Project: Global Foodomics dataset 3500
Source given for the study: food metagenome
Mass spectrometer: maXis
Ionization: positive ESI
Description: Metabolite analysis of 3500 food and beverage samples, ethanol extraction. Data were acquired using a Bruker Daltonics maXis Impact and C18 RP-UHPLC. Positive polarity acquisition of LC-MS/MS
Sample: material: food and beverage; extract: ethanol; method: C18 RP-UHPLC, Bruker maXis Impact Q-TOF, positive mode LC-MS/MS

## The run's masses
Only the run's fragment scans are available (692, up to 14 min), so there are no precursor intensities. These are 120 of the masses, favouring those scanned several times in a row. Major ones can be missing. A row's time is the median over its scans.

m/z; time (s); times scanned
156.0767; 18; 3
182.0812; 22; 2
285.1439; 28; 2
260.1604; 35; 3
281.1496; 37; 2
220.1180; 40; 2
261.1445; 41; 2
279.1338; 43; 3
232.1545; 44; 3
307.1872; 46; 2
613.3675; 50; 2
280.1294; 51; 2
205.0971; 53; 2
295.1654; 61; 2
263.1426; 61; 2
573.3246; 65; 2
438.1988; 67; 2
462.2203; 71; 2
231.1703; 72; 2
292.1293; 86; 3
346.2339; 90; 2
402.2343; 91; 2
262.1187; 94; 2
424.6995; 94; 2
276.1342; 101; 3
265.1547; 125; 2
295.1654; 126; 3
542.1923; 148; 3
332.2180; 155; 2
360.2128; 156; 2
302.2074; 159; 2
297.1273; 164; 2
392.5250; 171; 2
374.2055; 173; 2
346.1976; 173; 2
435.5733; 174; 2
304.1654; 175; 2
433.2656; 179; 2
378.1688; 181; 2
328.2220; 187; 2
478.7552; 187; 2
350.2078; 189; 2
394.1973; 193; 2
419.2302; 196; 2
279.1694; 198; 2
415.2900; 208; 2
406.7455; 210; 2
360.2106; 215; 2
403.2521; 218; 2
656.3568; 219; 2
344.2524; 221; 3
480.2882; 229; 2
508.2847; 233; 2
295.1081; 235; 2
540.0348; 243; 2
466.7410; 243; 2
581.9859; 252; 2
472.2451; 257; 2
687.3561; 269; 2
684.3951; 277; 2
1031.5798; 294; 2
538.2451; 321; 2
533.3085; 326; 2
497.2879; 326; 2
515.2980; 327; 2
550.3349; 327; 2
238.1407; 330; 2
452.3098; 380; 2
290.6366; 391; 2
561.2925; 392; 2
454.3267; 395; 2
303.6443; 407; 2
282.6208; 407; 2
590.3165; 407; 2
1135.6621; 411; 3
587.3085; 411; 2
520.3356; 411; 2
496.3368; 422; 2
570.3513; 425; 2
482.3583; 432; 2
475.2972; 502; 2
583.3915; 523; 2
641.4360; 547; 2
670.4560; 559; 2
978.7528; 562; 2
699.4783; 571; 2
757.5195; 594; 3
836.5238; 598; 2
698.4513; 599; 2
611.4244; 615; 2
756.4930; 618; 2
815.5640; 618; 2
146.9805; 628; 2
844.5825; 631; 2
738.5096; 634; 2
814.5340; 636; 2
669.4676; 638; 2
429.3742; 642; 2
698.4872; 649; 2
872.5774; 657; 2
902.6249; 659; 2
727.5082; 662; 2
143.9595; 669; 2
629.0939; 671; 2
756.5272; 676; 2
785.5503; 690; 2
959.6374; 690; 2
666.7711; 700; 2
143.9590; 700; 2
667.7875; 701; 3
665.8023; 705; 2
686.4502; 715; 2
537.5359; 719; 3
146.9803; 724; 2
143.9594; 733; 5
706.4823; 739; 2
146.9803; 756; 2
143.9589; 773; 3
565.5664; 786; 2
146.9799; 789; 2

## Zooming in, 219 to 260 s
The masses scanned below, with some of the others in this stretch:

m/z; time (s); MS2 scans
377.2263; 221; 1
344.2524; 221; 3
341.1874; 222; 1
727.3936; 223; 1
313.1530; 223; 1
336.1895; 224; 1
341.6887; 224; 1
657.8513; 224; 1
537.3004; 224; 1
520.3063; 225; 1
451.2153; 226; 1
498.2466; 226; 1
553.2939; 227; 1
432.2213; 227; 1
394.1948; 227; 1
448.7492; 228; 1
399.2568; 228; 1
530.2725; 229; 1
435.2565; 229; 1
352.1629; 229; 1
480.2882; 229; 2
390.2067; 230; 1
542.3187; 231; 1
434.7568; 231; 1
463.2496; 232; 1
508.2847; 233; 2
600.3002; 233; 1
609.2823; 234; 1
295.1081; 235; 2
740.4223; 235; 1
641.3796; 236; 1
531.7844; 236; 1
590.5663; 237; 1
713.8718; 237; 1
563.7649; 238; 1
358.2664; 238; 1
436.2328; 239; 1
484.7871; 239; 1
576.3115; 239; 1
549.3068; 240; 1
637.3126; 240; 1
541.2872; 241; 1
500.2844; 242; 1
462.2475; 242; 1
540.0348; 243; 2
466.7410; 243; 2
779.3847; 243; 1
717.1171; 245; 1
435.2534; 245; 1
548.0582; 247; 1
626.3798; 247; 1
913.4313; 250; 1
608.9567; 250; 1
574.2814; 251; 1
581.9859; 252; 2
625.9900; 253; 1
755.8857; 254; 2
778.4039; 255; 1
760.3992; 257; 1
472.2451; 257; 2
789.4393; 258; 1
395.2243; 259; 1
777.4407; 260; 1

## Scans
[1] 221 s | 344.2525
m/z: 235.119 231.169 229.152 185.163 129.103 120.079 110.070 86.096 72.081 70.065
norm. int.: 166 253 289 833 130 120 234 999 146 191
Likely formula C17H33N3O4 ([M+H]+, ion C17H34N3O4+). A better scan would help confirm this.
Annotated peaks:
- 70.065 C4H8N+
- 72.081 C4H10N+
- 86.096 C5H12N+
- 110.070 C5H8N3+
- 185.163 C10H21N2O+
- 229.152 C11H21N2O3+
- 231.169 C11H23N2O3+

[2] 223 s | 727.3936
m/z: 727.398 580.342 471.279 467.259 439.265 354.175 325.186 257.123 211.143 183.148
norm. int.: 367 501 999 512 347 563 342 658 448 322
Candidate ion formulas, none certain: C31H59N4O15+, score 0.12; C43H55N2O8+, score 0.09. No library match.

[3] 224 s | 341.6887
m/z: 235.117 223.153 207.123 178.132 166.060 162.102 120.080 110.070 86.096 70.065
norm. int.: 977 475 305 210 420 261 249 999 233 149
Small ions: 86.096 C5H12N+, 70.065 C4H8N+. Often a marker: 86.096 (leucine or isoleucine immonium); isomers are possible. No formula scored well. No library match.

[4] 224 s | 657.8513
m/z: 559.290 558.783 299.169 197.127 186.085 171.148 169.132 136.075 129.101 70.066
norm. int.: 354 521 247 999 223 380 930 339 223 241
Small ions: 70.066 C4H8N+. Often a marker: 70.066 (proline immonium); isomers are possible. No formula scored well. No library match.

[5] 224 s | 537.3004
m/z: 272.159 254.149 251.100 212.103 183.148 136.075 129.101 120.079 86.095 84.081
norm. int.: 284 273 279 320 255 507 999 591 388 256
Small ions: 86.095 C5H12N+, 84.081 C5H10N+. Often a marker: 86.095 (leucine or isoleucine immonium), 84.081 (lysine or pipecolate immonium); isomers are possible. No formula scored well. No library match.

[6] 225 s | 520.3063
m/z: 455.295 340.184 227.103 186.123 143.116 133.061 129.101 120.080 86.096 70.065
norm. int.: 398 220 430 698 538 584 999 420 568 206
Small ions: 86.096 C5H12N+, 70.065 C4H8N+. Often a marker: 86.096 (leucine or isoleucine immonium), 70.065 (proline immonium); isomers are possible. No formula scored well. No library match.

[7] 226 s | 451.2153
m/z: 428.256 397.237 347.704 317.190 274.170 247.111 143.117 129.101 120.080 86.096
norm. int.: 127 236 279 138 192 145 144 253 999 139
Likely formula C21H30N4O7 ([M+H]+, ion C21H31N4O7+). A better scan would help confirm this.
Annotated peaks:
- 86.096 C5H12N+
- 143.117 C7H15N2O+
- 247.111 C18H15O+

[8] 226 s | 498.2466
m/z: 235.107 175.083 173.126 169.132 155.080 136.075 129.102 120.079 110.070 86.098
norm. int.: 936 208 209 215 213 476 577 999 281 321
Small ions: 86.098 C5H12N+. Often a marker: 86.098 (leucine or isoleucine immonium); isomers are possible. No formula scored well. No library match.

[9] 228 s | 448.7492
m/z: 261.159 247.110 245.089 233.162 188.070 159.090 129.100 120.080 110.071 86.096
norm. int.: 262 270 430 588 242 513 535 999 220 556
Small ions: 86.096 C5H12N+. Often a marker: 86.096 (leucine or isoleucine immonium); isomers are possible. No formula scored well. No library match.

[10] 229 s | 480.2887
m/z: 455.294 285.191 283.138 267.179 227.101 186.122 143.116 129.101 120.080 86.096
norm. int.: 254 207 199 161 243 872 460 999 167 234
Small ions: 86.096 C5H12N+. Often a marker: 86.096 (leucine or isoleucine immonium); isomers are possible. No formula scored well. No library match.

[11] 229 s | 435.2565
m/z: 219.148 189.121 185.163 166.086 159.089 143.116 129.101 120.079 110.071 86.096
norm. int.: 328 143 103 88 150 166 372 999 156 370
Likely formula C20H36N4O5 ([M+Na]+, ion C20H36N4NaO5+). This ion alone may not settle the call.
Annotated peaks:
- 86.096 C5H12N+
- 110.071 C5H8N3+
- 143.116 C7H15N2O+
- 166.086 C9H12NO2+
- 185.163 C10H21N2O+
- 189.121 C8H17N2O3+

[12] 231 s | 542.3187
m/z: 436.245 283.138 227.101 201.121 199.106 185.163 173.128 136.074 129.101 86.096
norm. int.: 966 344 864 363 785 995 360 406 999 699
Best ion formula, uncertain: C25H44N5O8+. This ion alone may not settle the call.
Annotated peaks:
- 86.096 C5H12N+
- 136.074 C8H10NO+
- 173.128 C8H17N2O2+
- 199.106 C9H15N2O3+
- 227.101 C10H15N2O4+
- 436.245 C22H34N3O6+

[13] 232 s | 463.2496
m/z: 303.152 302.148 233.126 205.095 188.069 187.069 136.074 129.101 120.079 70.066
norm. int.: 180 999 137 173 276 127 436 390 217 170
Best ion formula, uncertain: C23H35N4O6+. A better scan would help confirm this.
Annotated peaks:
- 70.066 C4H8N+
- 136.074 C8H10NO+
- 187.069 C7H11N2O4+
- 188.069 C11H10NO2+
- 205.095 C11H13N2O2+
- 302.148 C16H20N3O3+

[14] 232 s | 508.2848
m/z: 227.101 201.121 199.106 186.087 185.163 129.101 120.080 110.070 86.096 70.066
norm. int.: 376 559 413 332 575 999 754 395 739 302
Small ions: 86.096 C5H12N+, 70.066 C4H8N+. Often a marker: 86.096 (leucine or isoleucine immonium), 70.066 (proline immonium); isomers are possible. Candidate ion formulas, none certain: C22H42N3O10+, score 0.08. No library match.

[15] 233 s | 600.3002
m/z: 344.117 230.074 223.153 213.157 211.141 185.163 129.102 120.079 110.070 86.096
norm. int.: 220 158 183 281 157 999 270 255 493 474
Small ions: 86.096 C5H12N+. Often a marker: 86.096 (leucine or isoleucine immonium); isomers are possible. No formula scored well. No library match.

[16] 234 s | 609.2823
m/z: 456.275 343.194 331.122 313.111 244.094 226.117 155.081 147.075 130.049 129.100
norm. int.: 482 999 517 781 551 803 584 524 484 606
Small ions: 147.075 C5H11N2O3+. No formula scored well. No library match.

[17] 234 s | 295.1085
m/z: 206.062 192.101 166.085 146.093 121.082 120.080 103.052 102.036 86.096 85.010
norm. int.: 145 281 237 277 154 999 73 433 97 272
Likely formula C14H18N2O3S ([M+H]+, ion C14H19N2O3S+).
Annotated peaks:
- 85.010 C4H5S+
- 86.096 C5H12N+
- 102.036 C4H8NS+
- 103.052 C8H7+
- 166.085 C9H12NO2+
- 192.101 C11H14NO2+
- 206.062 C11H12NOS+ loss of C3H7NO2
Ranked candidates for C14H18N2O3S [M+H]+:
- CC1NC(C(=O)NC(Cc2ccccc2)C(=O)O)CS1, p=0.20
- none of these, p=0.80

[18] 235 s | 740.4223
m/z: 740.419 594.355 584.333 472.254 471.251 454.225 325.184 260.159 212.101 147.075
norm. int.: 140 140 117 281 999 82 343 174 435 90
Likely formula C33H57N9O10 ([M+H]+, ion C33H58N9O10+).
Annotated peaks:
- 147.075 C5H11N2O3+

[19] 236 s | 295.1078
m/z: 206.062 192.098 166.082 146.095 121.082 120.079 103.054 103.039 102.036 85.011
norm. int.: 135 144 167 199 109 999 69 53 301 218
Likely formula C14H18N2O3S ([M+H]+, ion C14H19N2O3S+).
Annotated peaks:
- 85.011 C4H5S+
- 102.036 C4H8NS+
- 103.054 C8H7+
- 146.095 C10H12N+
- 206.062 C11H12NOS+ loss of C3H7NO2
Ranked candidates for C14H18N2O3S [M+H]+:
- CC1NC(C(=O)NC(Cc2ccccc2)C(=O)O)CS1, p=0.20
- none of these, p=0.80

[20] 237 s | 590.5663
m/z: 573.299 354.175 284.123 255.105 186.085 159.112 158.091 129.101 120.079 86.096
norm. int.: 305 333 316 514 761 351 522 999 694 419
Small ions: 86.096 C5H12N+. Often a marker: 86.096 (leucine or isoleucine immonium); isomers are possible. No formula scored well. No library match.

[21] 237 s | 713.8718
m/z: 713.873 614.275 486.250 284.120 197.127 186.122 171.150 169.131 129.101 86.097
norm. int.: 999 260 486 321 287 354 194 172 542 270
Small ions: 86.097 C5H12N+. Often a marker: 86.097 (leucine or isoleucine immonium); isomers are possible. No formula scored well. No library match.

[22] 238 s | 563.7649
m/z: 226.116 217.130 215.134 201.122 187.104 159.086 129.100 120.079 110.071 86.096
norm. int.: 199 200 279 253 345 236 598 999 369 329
Small ions: 86.096 C5H12N+. Often a marker: 86.096 (leucine or isoleucine immonium); isomers are possible. No formula scored well. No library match.

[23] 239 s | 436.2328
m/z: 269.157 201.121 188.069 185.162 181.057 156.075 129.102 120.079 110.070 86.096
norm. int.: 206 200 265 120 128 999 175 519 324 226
Small ions: 86.096 C5H12N+. Often a marker: 86.096 (leucine or isoleucine immonium); isomers are possible. No formula scored well. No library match.

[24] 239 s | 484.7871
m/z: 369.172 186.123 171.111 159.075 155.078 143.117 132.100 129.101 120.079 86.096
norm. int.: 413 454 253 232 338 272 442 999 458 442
Small ions: 86.096 C5H12N+. Often a marker: 86.096 (leucine or isoleucine immonium); isomers are possible. No formula scored well. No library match.

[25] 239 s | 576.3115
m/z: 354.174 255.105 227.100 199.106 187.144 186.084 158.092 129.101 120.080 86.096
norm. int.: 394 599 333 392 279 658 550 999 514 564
Small ions: 86.096 C5H12N+. Often a marker: 86.096 (leucine or isoleucine immonium); isomers are possible. No formula scored well. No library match.

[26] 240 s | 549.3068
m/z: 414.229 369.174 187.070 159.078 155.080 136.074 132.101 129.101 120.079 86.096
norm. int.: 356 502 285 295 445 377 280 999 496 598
Small ions: 86.096 C5H12N+. Often a marker: 86.096 (leucine or isoleucine immonium); isomers are possible. No formula scored well. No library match.

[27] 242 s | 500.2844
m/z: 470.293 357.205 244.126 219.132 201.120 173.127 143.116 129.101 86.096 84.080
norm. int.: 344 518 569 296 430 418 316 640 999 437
Small ions: 86.096 C5H12N+, 84.080 C5H10N+. Often a marker: 86.096 (leucine or isoleucine immonium), 84.080 (lysine or pipecolate immonium); isomers are possible. No formula scored well. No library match.

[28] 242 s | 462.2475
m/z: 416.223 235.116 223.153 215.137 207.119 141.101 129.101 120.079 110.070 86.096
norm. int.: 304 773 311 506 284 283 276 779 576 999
Small ions: 86.096 C5H12N+. Often a marker: 86.096 (leucine or isoleucine immonium); isomers are possible. No formula scored well. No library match.

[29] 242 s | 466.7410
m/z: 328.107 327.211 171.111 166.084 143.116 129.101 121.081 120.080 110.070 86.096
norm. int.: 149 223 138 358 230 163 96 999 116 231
Small ions: 86.096 C5H12N+. Often a marker: 86.096 (leucine or isoleucine immonium); isomers are possible. No formula scored well. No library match.

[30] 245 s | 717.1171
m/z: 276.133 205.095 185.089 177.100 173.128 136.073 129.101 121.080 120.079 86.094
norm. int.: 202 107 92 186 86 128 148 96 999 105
Small ions: 86.094 C5H12N+. No formula scored well. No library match.

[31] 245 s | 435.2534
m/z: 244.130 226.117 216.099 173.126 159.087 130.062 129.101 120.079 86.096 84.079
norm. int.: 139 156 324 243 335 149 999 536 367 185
Small ions: 86.096 C5H12N+, 84.079 C5H10N+. Often a marker: 86.096 (leucine or isoleucine immonium), 84.079 (lysine or pipecolate immonium); isomers are possible. No formula scored well. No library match.

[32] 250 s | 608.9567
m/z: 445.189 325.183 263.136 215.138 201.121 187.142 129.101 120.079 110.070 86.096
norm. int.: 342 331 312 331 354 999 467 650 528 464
Small ions: 86.096 C5H12N+. No formula scored well. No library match.

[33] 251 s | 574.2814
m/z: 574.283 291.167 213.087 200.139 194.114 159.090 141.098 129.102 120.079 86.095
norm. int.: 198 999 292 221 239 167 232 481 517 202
Small ions: 86.095 C5H12N+. Often a marker: 86.095 (leucine or isoleucine immonium); isomers are possible. No formula scored well. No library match.

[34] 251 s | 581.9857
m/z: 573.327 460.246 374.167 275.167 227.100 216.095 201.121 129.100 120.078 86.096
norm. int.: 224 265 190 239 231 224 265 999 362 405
Small ions: 86.096 C5H12N+. Often a marker: 86.096 (leucine or isoleucine immonium); isomers are possible. No formula scored well. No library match.

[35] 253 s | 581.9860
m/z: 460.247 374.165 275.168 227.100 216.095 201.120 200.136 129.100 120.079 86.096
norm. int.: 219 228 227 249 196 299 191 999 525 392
Small ions: 86.096 C5H12N+. Often a marker: 86.096 (leucine or isoleucine immonium); isomers are possible. No formula scored well. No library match.

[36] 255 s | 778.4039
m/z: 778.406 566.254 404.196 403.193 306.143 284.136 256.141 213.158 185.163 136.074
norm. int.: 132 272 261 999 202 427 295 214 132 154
Tentatively CCC(C)C(N)C(=O)NC(C(=O)NC(Cc1ccc(O)cc1)C(=O)N1CCCC1C(=O)NC(Cc1c[nH]c2ccccc12)C(=O)NC(C(=O)O)C(C)O)C(C)C or a related isomer (C40H55N7O9, [M+H]+).
Ranked candidates for C40H55N7O9 [M+H]+:
- CCC(C)C(N)C(=O)NC(C(=O)NC(Cc1ccc(O)cc1)C(=O)N1CCCC1C(=O)NC(Cc1c[nH]c2ccccc12)C(=O)NC(C(=O)O)C(C)O)C(C)C, p=0.23
- none of these, p=0.77

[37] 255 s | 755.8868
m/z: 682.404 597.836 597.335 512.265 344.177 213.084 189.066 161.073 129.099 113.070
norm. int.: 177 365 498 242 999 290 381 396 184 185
No formula scored well. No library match.

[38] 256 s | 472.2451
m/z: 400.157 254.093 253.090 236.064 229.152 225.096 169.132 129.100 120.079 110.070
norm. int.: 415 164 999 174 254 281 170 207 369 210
No formula scored well. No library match.

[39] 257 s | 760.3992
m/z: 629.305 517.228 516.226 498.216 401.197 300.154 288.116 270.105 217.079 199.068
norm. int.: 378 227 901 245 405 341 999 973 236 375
Best ion formula, uncertain: C40H54N7O8+. This ion alone may not settle the call.
Annotated peaks:
- 516.226 C28H30N5O5+

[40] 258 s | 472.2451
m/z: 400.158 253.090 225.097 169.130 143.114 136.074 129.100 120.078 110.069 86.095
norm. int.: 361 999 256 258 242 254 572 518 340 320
Small ions: 86.095 C5H12N+. Often a marker: 86.095 (leucine or isoleucine immonium); isomers are possible. No formula scored well. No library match.

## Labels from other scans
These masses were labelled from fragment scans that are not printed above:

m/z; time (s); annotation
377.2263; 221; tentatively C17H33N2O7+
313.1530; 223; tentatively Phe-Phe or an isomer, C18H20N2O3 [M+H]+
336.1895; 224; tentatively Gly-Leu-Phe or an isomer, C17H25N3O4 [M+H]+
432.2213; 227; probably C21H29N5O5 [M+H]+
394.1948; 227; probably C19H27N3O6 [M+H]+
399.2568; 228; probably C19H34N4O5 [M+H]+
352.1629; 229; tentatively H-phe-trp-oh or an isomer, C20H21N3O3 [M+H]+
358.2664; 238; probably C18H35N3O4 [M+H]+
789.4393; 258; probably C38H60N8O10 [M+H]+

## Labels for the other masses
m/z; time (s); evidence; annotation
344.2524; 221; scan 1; probably C17H33N3O4 [M+H]+
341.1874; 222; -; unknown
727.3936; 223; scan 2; unknown
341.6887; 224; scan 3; unknown
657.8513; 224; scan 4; unknown
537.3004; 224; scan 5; unknown
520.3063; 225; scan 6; unknown
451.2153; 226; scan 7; probably C21H30N4O7 [M+H]+
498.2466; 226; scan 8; unknown
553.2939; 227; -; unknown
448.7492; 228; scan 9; unknown
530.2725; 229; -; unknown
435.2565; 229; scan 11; probably C20H36N4O5 [M+Na]+
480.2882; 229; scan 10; unknown
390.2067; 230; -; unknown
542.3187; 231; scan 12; tentatively C25H44N5O8+
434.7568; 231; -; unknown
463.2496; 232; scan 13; tentatively C23H35N4O6+
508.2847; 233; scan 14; unknown
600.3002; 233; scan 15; unknown
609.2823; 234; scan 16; unknown
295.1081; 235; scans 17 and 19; probably C14H18N2O3S [M+H]+
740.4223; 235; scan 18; probably C33H57N9O10 [M+H]+
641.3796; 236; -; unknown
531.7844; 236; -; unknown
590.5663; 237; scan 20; unknown
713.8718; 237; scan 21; unknown
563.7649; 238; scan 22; unknown
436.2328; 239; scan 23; unknown
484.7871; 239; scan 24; unknown
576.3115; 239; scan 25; unknown
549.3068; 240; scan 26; unknown
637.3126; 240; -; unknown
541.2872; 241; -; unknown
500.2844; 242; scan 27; unknown
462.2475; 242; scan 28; unknown
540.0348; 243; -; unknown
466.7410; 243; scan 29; unknown
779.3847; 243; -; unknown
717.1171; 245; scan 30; unknown
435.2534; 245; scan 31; unknown
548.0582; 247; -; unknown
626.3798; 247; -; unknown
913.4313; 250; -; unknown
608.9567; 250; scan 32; unknown
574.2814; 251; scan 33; unknown
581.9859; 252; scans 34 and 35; unknown
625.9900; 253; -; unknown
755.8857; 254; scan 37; unknown
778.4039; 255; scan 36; tentatively CCC(C)C(N)C(=O)NC(C(=O)NC(Cc1ccc(O)cc1)C(=O)N1CCCC1C(=O)NC(Cc1c[nH]c2ccccc12)C(=O)NC(C(=O)O)C(C)O)C(C)C or an isomer, C40H55N7O9 [M+H]+
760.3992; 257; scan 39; tentatively C40H54N7O8+
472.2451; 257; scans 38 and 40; unknown
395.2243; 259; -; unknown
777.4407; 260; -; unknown